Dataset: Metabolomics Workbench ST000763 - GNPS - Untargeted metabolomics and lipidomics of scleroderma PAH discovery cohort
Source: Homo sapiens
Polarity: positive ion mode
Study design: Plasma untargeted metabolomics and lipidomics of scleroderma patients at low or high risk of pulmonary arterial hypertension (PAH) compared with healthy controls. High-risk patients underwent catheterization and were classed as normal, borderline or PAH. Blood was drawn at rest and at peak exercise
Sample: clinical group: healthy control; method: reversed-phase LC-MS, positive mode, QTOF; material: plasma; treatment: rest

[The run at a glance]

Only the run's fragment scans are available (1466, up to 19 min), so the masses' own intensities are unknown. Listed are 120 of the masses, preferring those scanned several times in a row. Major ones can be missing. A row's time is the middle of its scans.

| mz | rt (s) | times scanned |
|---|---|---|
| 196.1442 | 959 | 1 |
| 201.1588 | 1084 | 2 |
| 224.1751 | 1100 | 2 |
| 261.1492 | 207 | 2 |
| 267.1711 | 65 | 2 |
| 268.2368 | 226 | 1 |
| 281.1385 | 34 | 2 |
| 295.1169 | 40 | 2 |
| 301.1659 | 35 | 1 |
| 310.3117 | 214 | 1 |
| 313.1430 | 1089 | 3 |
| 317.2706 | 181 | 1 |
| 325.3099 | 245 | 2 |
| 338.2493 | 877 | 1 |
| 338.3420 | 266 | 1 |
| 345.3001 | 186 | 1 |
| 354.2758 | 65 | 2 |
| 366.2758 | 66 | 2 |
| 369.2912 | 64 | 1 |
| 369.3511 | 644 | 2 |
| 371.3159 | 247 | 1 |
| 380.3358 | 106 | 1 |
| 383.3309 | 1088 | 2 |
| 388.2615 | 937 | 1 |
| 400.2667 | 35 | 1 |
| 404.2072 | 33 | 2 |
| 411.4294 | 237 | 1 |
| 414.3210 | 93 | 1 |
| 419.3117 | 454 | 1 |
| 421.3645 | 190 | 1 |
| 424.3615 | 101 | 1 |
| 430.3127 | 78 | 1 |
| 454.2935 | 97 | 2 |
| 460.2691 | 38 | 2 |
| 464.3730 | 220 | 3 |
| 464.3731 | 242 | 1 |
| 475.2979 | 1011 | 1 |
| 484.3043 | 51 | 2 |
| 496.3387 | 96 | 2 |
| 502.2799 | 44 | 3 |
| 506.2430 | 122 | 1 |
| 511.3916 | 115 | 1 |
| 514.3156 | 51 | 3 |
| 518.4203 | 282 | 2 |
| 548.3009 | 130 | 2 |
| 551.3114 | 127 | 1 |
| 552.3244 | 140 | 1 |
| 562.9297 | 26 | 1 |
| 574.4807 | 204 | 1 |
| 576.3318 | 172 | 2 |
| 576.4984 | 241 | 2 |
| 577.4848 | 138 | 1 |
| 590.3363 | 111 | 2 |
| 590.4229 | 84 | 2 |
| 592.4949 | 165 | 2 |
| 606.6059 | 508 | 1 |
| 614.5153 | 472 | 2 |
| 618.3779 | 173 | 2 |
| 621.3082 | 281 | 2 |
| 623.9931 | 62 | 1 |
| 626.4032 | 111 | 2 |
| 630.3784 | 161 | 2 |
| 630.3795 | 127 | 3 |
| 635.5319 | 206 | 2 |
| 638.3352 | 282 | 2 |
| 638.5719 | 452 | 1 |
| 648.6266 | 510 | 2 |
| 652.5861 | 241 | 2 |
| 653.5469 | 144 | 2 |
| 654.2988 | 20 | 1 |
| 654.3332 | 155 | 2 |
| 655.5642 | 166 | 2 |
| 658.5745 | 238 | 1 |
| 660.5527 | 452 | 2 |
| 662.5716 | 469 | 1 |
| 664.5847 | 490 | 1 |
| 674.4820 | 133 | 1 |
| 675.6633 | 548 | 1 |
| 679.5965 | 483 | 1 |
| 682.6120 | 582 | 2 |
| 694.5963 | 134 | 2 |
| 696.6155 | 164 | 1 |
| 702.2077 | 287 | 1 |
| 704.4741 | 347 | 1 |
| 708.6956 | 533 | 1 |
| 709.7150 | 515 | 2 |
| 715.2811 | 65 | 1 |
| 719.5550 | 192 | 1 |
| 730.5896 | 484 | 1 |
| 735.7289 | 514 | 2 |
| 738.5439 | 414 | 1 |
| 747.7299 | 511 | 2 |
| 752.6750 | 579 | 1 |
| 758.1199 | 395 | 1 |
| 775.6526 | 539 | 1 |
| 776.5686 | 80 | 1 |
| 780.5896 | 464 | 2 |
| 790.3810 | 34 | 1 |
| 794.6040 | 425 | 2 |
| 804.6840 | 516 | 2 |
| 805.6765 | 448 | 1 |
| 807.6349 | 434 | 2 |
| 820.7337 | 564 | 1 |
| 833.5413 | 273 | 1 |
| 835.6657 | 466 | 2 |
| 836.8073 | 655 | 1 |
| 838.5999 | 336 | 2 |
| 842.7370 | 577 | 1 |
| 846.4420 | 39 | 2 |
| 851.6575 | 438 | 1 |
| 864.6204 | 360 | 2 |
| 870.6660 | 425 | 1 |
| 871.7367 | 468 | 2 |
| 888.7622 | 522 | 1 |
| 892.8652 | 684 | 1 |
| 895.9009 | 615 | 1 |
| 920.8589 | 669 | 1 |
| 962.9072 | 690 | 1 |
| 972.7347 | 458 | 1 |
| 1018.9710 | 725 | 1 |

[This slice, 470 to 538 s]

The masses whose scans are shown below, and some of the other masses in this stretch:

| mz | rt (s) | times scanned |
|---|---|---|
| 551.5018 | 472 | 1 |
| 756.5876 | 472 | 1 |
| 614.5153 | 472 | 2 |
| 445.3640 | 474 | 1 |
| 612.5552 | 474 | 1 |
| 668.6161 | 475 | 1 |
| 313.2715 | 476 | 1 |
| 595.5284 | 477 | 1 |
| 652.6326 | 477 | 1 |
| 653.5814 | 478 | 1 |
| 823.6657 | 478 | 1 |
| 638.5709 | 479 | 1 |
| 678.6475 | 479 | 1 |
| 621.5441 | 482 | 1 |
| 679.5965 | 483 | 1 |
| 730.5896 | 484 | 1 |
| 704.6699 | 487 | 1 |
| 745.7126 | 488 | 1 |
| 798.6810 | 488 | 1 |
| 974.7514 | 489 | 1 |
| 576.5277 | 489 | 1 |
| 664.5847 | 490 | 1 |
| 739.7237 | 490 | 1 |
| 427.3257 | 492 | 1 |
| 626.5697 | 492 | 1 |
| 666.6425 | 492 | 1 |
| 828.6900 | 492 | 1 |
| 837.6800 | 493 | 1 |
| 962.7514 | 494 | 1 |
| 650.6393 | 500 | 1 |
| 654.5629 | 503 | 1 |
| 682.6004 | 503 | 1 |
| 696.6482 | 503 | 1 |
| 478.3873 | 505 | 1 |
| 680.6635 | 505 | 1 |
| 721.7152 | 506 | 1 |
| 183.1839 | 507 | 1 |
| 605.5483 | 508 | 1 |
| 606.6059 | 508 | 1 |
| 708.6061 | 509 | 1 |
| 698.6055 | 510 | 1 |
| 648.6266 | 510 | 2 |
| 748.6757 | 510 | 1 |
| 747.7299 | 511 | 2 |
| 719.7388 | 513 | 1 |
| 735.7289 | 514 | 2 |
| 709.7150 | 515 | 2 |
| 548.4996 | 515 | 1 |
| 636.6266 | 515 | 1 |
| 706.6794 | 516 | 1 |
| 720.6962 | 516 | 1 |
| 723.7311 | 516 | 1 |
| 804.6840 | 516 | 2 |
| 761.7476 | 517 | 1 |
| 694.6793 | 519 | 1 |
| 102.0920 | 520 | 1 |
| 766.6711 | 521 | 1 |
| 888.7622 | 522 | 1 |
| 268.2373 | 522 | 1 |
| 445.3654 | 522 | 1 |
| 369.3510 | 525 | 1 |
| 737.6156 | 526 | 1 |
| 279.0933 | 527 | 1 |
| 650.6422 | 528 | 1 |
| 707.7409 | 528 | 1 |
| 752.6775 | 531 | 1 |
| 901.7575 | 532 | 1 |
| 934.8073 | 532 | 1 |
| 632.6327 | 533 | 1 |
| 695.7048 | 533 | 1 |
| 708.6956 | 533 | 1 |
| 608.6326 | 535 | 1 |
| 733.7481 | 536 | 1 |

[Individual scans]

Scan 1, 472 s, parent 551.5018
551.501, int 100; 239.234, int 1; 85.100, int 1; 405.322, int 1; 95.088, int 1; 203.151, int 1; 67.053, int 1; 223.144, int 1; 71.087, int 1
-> Ion formula probably C35H67O4+. This scan alone may not settle the call.

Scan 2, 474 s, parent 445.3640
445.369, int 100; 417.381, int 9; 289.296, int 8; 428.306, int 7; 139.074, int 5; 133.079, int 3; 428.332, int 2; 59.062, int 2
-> Ion formula probably C29H49O3+. This scan alone may not settle the call.

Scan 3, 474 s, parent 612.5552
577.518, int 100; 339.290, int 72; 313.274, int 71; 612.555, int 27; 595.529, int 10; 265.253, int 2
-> Lipid: DG 16:0_18:1 (C37H70O5, [M+NH4]+).
Peak assignments: 313.274: C19H37O3+ | 339.290: C21H39O3+ | 577.518: C37H69O4+ (loss of H2O + NH3) | 595.529: C37H71O5+ (loss of NH3) | 612.555: C37H74NO5+ precursor

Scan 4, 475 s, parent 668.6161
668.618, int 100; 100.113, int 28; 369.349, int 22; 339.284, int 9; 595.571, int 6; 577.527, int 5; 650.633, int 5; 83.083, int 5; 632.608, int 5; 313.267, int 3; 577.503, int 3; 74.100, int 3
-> Ion formula probably C41H82NO5+. This scan alone may not settle the call.

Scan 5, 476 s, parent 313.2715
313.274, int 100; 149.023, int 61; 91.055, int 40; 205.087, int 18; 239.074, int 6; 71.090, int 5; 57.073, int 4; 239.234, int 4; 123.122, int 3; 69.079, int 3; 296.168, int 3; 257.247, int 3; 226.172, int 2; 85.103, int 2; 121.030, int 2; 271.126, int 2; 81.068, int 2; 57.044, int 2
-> Ion formula probably C19H37O3+. Possibly formed in the source.

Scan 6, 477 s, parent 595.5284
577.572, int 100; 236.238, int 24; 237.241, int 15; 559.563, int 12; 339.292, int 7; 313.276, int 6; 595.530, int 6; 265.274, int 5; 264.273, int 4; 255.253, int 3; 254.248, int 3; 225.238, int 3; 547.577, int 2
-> Comes out with scan 3, and together they fit one molecule, C37H70O5, as [M+NH4]+ there and [M+H]+ here. The ion is then C37H71O5+.

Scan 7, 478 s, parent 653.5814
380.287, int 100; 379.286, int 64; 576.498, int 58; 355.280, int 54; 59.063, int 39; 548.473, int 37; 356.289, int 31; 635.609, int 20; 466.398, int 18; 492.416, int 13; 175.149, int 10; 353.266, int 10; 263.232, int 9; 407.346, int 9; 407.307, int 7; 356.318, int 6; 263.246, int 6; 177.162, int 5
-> Ion formula probably C39H77N2O5+. This scan alone may not settle the call.

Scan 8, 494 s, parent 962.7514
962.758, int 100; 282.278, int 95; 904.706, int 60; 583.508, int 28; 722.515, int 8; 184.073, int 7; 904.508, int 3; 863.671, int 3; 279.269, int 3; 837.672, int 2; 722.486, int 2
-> Ion formula probably C57H105NO8P+.

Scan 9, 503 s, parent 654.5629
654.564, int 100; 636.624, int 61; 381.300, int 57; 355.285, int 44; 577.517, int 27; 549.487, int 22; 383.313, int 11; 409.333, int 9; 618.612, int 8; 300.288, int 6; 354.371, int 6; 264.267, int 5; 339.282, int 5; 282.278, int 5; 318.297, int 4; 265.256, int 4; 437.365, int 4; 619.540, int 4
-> Ion formula probably C39H76NO6+.
Peak assignments: 282.278: C18H36NO+ | 300.288: C18H38NO2+ | 355.285: C21H39O4+ | 381.300: C23H41O4+ | 409.333: C25H45O4+ | 437.365: C27H49O4+ | 549.487: C35H65O4+ (loss of C4H11NO2) | 577.517: C37H69O4+ (loss of C2H7NO2) | 654.564: C39H76NO6+ precursor

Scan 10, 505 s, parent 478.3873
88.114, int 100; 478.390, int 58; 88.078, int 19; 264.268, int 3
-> Ion formula probably C29H52NO4+. This scan alone may not settle the call. Much of the strong signal is not assigned to this ion.

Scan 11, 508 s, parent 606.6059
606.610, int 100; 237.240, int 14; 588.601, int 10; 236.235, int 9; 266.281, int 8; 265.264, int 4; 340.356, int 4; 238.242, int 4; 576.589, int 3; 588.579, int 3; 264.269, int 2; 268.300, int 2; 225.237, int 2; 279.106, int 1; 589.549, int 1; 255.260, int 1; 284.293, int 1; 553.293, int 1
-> Ion formula probably C40H78NO2+. The selected precursor is its M+2 isotope peak.

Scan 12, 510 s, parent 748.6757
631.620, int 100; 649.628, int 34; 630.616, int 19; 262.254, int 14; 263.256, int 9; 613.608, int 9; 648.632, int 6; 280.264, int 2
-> Ion formula probably C47H90NO5+.
Peak assignments: 262.254: C18H32N+ | 630.616: C42H80NO2+ (loss of C5H10O3) | 631.620: C46H79+ | 648.632: C42H82NO3+ (loss of C5H8O2) | 649.628: C46H81O+

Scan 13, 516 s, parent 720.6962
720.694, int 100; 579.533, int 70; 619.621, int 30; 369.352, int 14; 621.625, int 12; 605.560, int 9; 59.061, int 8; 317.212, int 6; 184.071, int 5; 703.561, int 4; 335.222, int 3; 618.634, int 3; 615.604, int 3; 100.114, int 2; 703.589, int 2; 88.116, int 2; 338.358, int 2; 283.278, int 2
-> Low-mass fragments fit 59.061 C2H7N2+. Ranked ion formulas (unconfirmed): C45H90N3O3+ 0.39.

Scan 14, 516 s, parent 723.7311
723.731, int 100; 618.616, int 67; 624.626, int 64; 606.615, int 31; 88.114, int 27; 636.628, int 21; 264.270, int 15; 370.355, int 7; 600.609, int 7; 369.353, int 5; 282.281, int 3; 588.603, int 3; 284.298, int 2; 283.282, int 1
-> Ranked ion formulas (unconfirmed): C46H95N2O3+ 0.22.

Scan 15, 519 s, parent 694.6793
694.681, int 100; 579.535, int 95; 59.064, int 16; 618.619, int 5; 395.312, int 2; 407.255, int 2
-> Likely inorganic or metal-containing ion.

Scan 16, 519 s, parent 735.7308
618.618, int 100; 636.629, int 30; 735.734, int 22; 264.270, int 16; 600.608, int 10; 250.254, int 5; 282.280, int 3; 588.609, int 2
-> A weak lead: Cer 47:2;O2, C47H91NO3, [M+NH4]+.
Peak assignments: 250.254: C17H32N+ | 264.270: C18H34N+ | 618.618: C41H80NO2+ (loss of C6H15NO) | 636.629: C41H82NO3+ (loss of C6H13N) | 735.734: C47H95N2O3+ precursor

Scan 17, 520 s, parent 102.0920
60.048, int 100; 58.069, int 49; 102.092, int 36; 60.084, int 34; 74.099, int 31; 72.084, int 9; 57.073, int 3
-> Ion formula probably C5H12NO+.

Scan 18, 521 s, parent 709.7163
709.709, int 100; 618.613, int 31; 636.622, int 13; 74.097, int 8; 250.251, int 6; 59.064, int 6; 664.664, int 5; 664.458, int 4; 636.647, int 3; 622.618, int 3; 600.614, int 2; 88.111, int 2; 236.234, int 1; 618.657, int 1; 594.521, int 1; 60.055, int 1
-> Mass differences fit C2H7N to 664.664. Low-mass fragments fit 74.097 C4H12N+.

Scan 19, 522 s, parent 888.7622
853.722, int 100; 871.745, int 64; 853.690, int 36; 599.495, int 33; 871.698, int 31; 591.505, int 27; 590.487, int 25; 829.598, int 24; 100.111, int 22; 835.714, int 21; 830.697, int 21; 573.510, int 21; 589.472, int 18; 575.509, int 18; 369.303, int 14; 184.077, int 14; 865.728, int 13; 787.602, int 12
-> Ion formula probably C55H102NO7+.

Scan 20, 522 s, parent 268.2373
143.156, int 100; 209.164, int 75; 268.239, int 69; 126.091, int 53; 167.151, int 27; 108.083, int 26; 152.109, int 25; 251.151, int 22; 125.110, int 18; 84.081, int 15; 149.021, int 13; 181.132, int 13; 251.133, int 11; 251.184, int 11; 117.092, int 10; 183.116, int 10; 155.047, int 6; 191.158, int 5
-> Mass differences fit C3H9N to 209.164. Low-mass fragments fit 143.156 C8H19N2+, 84.081 C5H10N+.

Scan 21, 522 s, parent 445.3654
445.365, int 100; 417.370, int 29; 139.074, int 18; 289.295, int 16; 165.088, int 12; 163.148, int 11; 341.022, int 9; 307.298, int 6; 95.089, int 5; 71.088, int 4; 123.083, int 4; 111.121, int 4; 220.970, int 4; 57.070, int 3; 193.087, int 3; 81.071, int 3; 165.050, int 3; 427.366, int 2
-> Ion formula probably C29H49O3+. This scan alone may not settle the call.

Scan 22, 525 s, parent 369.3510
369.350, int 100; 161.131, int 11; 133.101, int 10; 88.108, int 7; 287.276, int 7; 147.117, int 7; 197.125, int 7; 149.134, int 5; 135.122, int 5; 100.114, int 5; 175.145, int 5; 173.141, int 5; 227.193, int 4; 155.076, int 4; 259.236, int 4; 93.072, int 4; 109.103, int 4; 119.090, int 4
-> Composition C27H45+; not identified further.

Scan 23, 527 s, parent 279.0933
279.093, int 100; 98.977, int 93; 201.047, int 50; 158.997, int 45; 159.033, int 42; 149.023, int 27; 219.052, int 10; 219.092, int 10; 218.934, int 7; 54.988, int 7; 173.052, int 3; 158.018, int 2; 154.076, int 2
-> Composition C18H16OP+; not identified further. Much of the strong signal is not assigned to this ion.

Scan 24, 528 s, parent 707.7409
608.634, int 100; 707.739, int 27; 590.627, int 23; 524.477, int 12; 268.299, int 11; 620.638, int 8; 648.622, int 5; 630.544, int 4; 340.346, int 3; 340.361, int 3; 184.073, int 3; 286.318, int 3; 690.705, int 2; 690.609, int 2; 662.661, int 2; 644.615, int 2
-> Ranked ion formulas (unconfirmed): C46H95N2O2+ 0.19.

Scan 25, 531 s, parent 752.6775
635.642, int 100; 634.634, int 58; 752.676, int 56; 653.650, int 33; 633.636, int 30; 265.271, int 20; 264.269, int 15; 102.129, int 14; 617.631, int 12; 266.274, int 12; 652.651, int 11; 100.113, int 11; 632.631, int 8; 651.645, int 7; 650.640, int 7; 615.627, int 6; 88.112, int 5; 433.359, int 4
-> Ion formula probably C46H90NO6+. This scan alone may not settle the call.

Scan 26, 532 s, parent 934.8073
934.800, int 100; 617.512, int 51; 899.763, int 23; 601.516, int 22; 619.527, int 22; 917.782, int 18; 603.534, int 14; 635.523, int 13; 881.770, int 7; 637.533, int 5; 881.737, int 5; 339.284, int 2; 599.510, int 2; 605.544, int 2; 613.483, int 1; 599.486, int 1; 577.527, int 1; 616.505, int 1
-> Mass differences fit NH3 to 917.782. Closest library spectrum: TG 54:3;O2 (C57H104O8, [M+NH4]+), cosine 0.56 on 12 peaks; too weak to name it. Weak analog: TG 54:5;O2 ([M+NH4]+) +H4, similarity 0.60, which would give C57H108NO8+.

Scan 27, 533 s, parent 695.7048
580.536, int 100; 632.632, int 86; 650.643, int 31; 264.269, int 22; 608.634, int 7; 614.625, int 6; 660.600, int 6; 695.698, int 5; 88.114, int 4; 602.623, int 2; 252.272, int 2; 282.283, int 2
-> Ion formula probably C44H91N2O3+.
Peak assignments: 264.269: C18H34N+ | 608.634: C40H82NO2+ (loss of C4H9NO) | 614.625: C42H80NO+ | 632.632: C42H82NO2+ | 650.643: C42H84NO3+ (loss of C2H7N) | 695.698: C44H91N2O3+ precursor

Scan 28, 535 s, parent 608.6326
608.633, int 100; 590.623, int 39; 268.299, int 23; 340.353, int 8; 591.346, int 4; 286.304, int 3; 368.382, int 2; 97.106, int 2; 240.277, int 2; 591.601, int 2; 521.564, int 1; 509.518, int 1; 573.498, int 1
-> Ion formula probably C40H82NO2+. This scan alone may not settle the call.
Peak assignments: 268.299: C18H38N+ | 590.623: C40H80NO+ (loss of H2O) | 608.633: C40H82NO2+ precursor

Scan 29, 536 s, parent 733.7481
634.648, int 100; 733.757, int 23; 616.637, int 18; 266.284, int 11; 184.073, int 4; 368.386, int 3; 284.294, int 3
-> Ranked ion formulas (unconfirmed): C48H97N2O2+ 0.12.

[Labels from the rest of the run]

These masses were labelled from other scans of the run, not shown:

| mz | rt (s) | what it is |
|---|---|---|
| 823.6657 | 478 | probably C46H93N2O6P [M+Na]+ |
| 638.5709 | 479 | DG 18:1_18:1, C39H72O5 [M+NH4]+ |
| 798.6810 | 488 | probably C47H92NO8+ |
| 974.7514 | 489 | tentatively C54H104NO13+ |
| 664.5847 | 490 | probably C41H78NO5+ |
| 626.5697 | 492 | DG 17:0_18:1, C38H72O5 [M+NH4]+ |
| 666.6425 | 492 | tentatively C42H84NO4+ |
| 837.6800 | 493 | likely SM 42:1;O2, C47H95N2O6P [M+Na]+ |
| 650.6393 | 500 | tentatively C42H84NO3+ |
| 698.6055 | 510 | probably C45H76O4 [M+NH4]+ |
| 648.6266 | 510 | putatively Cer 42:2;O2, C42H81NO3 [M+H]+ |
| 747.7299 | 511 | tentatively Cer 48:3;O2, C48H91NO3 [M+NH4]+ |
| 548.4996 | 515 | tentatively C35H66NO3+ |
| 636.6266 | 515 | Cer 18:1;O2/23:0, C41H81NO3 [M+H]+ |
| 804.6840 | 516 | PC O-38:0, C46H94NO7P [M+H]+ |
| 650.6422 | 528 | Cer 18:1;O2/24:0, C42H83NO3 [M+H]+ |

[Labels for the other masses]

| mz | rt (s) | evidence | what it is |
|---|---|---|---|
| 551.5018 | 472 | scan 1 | tentatively C35H67O4+ |
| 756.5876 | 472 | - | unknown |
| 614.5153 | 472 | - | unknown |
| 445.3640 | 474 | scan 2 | tentatively C29H49O3+ |
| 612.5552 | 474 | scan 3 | DG 16:0_18:1, C37H70O5 [M+NH4]+ |
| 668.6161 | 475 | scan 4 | tentatively C41H82NO5+ |
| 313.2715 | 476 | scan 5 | tentatively C19H37O3+ |
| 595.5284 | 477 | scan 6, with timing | probably [M+H]+ of the molecule that gives 612.5552 (DG 16:0_18:1) |
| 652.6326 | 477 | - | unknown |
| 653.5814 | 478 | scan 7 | tentatively C39H77N2O5+ |
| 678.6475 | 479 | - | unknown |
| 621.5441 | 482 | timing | probably [M+H]+ of the molecule that gives 638.5709 (DG 18:1_18:1) |
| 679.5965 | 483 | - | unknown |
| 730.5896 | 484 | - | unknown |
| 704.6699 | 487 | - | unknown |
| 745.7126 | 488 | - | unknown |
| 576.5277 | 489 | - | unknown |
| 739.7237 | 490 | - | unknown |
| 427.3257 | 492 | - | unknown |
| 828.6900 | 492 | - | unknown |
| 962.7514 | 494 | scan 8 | tentatively C57H105NO8P+ |
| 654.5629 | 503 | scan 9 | tentatively C39H76NO6+ |
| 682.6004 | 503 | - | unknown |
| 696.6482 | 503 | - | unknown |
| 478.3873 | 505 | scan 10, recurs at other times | tentatively C29H52NO4+ (the spectrum may be mixed) (perhaps background, or a peak's tail) |
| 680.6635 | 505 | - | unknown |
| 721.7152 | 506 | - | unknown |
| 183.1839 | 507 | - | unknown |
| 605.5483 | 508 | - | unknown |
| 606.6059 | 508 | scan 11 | perhaps an isotope peak of C40H78NO2+ |
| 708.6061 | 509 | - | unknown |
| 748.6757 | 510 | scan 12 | tentatively C47H90NO5+ |
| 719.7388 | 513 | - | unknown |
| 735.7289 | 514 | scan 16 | tentatively Cer 47:2;O2, C47H91NO3 [M+NH4]+ |
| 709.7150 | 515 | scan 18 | unknown |
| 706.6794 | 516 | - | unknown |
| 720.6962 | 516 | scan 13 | unknown |
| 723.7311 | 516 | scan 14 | unknown |
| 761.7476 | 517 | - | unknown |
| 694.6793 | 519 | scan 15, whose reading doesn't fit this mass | unknown |
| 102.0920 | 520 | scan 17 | tentatively C5H12NO+ |
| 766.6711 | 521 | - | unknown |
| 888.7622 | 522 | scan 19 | tentatively C55H102NO7+ |
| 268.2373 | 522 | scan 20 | unknown |
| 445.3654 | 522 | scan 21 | tentatively C29H49O3+ |
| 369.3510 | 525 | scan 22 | probably C27H45+ |
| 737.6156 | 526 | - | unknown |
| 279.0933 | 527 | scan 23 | probably C18H16OP+ (the spectrum may be mixed) |
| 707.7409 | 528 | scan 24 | unknown |
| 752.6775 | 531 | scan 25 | tentatively C46H90NO6+ |
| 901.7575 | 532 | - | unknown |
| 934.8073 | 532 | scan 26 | unknown |
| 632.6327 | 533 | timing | probably [M+H-H2O]+ of the molecule that gives 650.6422 (Cer 18:1;O2/24:0) |
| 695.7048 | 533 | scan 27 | tentatively C44H91N2O3+ |
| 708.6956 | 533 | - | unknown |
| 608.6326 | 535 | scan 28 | tentatively C40H82NO2+ |
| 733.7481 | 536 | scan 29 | unknown |

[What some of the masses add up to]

- At 474 s, 2 masses probably come from one molecule, DG 16:0_18:1 (C37H70O5): 612.5552 [M+NH4]+ and 595.5284 [M+H]+.
- At 479 s, 2 masses probably come from one molecule, DG 18:1_18:1 (C39H72O5): 638.5709 [M+NH4]+ and 621.5441 [M+H]+.
- At 528 s, 2 masses probably come from one molecule, Cer 18:1;O2/24:0 (C42H83NO3): 650.6422 [M+H]+ and 632.6327 [M+H-H2O]+.